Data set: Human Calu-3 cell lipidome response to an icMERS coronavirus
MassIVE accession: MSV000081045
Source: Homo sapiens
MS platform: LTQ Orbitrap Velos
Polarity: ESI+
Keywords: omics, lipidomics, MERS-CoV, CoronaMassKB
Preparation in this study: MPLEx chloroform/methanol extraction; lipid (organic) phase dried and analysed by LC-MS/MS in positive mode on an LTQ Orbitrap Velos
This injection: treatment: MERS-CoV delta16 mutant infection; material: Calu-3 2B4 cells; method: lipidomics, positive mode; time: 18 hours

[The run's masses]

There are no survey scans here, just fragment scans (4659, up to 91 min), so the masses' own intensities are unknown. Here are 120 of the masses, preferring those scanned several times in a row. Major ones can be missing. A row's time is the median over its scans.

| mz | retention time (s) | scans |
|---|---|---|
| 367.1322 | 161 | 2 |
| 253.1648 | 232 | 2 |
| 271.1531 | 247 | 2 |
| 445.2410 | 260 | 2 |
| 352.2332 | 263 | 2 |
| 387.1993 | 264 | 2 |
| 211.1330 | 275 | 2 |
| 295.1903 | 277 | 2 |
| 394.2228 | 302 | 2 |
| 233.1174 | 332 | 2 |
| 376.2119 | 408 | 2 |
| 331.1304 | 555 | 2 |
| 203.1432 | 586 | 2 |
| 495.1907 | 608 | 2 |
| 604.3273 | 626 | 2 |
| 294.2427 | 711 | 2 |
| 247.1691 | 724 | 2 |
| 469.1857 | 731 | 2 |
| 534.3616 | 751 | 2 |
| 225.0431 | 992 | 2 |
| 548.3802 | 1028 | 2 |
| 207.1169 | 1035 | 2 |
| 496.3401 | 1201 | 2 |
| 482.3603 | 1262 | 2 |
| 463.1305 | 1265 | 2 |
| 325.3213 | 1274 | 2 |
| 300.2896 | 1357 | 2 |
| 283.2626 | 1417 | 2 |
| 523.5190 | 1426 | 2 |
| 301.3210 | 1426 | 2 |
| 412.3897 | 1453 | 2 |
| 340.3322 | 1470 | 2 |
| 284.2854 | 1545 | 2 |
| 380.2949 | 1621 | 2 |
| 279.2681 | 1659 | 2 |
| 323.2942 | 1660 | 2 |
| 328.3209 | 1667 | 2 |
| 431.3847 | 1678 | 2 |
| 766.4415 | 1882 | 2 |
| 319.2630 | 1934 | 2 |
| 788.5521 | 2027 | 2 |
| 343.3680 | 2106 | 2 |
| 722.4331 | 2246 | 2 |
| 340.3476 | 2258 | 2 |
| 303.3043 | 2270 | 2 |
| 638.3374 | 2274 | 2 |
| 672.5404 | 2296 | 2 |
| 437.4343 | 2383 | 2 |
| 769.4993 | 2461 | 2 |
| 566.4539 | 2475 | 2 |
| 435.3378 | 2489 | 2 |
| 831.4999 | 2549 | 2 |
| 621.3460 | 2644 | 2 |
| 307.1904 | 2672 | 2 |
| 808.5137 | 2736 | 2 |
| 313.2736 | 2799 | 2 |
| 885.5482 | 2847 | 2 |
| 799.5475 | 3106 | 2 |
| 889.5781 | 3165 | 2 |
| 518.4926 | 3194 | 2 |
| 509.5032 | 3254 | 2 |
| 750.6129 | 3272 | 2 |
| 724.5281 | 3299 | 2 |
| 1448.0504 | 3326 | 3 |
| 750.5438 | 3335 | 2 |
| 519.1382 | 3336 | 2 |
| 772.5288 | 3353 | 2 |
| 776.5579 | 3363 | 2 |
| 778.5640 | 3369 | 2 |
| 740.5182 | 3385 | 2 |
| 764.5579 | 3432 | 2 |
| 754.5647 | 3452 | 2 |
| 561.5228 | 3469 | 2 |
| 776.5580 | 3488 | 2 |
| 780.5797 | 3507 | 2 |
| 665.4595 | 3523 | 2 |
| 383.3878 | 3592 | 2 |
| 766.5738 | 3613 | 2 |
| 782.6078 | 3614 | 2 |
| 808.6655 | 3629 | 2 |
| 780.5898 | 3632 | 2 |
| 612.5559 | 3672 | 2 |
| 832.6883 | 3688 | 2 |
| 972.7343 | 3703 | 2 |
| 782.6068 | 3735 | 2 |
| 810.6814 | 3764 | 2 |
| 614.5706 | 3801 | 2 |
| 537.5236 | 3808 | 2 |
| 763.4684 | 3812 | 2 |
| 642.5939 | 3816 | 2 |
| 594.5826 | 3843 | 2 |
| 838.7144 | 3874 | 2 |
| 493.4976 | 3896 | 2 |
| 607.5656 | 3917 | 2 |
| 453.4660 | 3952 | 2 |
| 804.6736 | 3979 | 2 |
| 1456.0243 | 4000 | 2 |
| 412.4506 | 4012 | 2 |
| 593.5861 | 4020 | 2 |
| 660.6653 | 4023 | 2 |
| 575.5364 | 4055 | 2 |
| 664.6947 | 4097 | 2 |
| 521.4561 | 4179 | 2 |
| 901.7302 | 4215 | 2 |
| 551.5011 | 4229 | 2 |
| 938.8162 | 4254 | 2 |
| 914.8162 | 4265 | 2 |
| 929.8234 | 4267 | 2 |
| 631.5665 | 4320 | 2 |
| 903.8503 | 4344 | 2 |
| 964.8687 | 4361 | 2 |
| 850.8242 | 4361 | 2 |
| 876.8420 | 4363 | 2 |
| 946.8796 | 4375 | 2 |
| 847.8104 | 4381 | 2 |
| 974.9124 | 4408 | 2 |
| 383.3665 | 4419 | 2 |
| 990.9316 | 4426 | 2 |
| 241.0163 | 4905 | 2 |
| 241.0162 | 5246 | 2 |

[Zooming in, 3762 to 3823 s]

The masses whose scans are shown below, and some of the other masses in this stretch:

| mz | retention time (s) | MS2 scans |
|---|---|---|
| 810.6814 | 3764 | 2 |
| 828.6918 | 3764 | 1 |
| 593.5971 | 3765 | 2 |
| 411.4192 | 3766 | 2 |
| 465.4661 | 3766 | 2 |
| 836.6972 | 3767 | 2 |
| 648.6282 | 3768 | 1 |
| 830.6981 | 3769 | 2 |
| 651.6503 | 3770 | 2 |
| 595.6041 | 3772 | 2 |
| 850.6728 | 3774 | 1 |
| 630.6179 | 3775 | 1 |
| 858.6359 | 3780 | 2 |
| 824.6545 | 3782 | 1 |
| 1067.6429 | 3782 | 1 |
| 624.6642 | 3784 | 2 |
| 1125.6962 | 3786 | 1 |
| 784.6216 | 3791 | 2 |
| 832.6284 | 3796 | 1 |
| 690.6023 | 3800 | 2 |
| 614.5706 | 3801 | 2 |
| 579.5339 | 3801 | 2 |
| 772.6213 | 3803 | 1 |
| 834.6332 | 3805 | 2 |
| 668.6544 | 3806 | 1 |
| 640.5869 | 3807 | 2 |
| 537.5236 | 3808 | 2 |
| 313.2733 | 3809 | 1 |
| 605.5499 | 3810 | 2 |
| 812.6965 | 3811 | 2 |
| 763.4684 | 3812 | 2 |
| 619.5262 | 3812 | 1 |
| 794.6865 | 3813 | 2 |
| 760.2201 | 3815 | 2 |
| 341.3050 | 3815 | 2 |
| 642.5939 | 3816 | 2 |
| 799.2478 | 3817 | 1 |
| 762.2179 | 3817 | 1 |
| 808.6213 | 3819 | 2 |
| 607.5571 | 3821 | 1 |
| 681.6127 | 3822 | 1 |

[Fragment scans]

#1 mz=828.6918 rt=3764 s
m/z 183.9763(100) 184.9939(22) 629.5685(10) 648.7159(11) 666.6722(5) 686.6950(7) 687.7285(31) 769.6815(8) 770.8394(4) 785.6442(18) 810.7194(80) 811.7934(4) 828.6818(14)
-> Ion formula probably C48H94NO9+. This scan alone may not settle the call. Much of the strong signal is not assigned to this ion.

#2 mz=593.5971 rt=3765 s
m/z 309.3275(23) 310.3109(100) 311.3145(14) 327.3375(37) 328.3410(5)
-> [M+H]+ of C38H76N2O2; probably CCCCCCCCCCCCCCCCCC(=O)NCCNC(=O)CCCCCCCCCCCCCCCCC or a near isomer. Estimated probability 0.75. Likely class: Fatty Acyls.
Annotated peaks: 309.3275 C20H41N2+ | 310.3109 C20H40NO+ | 327.3375 C20H43N2O+

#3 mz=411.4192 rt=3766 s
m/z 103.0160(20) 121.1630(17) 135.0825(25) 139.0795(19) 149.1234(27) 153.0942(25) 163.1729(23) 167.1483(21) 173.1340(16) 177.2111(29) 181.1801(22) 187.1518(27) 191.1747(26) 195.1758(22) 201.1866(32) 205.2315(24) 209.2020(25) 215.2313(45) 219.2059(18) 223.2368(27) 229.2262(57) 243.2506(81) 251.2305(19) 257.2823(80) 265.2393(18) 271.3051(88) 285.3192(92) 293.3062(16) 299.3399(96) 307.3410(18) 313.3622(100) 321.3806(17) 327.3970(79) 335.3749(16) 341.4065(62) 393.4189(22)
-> Ion formula probably C27H55O2+. This scan alone may not settle the call. Much of the strong signal is not assigned to this ion.

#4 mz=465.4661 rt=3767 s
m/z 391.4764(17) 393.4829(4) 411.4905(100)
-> Ion formula probably C31H61O2+. This ion alone may not settle the call. Much of the strong signal is not assigned to this ion.

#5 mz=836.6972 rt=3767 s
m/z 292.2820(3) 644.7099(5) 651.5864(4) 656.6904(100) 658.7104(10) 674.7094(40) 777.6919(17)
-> Composition C50H94NO8+; not identified further. This scan alone may not settle the call.

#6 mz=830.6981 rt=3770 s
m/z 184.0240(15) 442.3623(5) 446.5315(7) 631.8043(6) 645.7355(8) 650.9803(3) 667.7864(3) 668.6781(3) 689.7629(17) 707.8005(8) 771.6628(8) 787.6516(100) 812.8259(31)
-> Composition C48H97NO7P+; not identified further. This scan alone may not settle the call.

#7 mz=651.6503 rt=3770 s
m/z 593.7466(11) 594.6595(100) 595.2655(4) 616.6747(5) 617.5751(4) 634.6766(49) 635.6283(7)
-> Reads as inorganic or metal-containing ion. Estimated probability 0.65.

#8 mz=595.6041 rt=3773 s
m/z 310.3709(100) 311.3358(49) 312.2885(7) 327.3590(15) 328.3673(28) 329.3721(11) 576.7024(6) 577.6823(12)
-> Ion formula probably C38H77N2O2+. The selected precursor is its M+2 isotope peak.

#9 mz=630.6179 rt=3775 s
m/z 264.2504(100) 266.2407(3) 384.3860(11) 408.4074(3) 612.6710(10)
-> Ion formula probably C42H80NO2+. This scan alone may not settle the call.

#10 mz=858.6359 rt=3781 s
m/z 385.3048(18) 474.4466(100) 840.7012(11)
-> Composition C51H89NO7P+; not identified further. This scan alone may not settle the call.

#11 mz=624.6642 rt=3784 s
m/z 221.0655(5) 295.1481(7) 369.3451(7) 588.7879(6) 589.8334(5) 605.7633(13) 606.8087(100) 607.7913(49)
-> Reads as inorganic or metal-containing ion. Estimated probability 0.80.

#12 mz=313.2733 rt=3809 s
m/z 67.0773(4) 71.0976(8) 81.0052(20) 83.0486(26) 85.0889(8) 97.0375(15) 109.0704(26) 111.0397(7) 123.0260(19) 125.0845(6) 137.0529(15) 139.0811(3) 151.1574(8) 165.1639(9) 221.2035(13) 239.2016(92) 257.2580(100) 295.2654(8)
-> Ion formula probably C19H37O3+.

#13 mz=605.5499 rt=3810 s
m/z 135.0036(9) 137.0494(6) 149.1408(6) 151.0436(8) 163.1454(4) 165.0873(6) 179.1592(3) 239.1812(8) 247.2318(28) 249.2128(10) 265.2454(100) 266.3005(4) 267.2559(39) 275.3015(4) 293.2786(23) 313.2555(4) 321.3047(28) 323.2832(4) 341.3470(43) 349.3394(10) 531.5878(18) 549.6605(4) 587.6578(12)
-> Ion formula probably C39H73O4+. This scan alone may not settle the call.

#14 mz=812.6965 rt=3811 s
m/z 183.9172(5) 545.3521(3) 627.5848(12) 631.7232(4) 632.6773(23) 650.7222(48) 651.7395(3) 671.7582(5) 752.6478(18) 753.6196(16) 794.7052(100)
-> Composition C48H94NO8+; not identified further. This scan alone may not settle the call.

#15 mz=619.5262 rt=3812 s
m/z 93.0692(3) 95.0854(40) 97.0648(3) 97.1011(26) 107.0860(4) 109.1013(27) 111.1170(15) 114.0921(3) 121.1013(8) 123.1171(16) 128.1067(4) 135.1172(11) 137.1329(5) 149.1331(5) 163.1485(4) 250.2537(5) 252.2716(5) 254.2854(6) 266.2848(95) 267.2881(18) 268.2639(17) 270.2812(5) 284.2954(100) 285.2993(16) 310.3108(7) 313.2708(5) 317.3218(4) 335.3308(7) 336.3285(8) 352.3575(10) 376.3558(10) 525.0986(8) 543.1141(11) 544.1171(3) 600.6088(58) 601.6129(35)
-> Ion formula probably C37H72NaO5+.

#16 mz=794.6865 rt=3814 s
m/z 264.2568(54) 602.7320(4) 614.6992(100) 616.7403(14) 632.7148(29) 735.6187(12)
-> Composition C48H92NO7+; not identified further. This scan alone may not settle the call.

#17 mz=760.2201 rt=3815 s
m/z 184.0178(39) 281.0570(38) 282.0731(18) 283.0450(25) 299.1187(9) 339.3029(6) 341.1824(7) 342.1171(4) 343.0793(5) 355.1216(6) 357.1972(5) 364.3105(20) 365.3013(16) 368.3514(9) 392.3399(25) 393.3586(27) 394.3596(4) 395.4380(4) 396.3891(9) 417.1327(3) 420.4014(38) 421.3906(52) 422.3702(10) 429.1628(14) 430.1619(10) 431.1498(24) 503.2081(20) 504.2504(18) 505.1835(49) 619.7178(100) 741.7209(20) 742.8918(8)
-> Reads as siloxane background ion. This scan alone may not settle the call. Estimated probability 0.93.

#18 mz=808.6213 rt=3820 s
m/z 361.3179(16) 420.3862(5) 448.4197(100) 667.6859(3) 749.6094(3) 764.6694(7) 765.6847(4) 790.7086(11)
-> Composition C47H87NO7P+; not identified further. Estimated probability 0.97. Likely class: Glycerophospholipids. This scan alone may not settle the call.

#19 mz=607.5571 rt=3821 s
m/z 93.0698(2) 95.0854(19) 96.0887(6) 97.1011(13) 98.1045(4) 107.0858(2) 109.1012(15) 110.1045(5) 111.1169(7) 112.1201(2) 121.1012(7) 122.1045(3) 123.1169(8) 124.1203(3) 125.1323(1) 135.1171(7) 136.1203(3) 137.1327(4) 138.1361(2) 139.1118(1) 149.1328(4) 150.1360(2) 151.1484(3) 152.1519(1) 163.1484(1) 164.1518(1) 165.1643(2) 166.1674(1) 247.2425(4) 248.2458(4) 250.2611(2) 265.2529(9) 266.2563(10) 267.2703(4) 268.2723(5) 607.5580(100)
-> Formula candidates: C41H71N2O+ 0.12. Low-mass fragments fit 165.1643 C12H21+, 163.1484 C12H19+, 151.1484 C11H19+, 149.1328 C11H17+, 139.1118 C9H15O+, 137.1327 C10H17+, 135.1171 C10H15+, 125.1323 C9H17+, 123.1169 C9H15+, 121.1012 C9H13+, 111.1169 C8H15+, 109.1012 C8H13+, 107.0858 C8H11+, 97.1011 C7H13+, 95.0854 C7H11+, 93.0698 C7H9+.

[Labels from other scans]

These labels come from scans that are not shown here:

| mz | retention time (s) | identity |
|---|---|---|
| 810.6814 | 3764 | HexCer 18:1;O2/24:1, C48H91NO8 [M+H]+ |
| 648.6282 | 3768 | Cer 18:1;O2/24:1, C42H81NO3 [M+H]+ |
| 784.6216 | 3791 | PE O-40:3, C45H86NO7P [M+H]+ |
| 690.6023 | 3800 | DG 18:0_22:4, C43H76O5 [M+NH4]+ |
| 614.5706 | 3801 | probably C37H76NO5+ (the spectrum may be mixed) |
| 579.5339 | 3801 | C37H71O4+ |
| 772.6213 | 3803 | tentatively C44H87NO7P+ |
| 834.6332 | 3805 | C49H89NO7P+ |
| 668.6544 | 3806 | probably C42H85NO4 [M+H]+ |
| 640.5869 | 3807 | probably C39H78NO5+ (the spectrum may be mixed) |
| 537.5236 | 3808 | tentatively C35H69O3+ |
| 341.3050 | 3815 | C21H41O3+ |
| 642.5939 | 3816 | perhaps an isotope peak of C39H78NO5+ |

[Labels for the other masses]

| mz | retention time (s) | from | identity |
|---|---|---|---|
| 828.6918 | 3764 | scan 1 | tentatively C48H94NO9+ (the spectrum may be mixed) |
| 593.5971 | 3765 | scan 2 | likely CCCCCCCCCCCCCCCCCC(=O)NCCNC(=O)CCCCCCCCCCCCCCCCC or an isomer, C38H76N2O2 [M+H]+, usually a lab contaminant |
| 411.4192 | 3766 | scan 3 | tentatively C27H55O2+ (the spectrum may be mixed) |
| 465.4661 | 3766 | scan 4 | tentatively C31H61O2+ (the spectrum may be mixed) |
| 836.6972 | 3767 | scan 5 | probably C50H94NO8+ |
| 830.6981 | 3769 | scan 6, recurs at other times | probably C48H97NO7P+ (perhaps background, or a peak's tail) |
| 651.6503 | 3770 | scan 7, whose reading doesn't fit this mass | unknown |
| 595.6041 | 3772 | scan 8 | perhaps an isotope peak of C38H77N2O2+ |
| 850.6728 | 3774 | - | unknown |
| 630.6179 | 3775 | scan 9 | tentatively C42H80NO2+ |
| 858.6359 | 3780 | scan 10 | probably C51H89NO7P+ |
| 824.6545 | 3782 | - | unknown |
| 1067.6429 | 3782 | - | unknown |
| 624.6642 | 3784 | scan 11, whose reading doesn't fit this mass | unknown |
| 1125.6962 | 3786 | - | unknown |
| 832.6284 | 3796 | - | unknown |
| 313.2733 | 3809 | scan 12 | tentatively C19H37O3+ |
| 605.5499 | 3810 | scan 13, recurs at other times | tentatively C39H73O4+ (perhaps background, or a peak's tail) |
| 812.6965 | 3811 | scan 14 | probably C48H94NO8+ |
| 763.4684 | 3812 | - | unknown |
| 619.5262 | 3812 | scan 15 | tentatively C37H72NaO5+ |
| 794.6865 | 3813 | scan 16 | probably C48H92NO7+ |
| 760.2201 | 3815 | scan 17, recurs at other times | probably a siloxane background ion (perhaps background, or a peak's tail) |
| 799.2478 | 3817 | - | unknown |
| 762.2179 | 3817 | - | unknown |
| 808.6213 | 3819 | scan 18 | probably C47H87NO7P+ |
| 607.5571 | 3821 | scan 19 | unknown |
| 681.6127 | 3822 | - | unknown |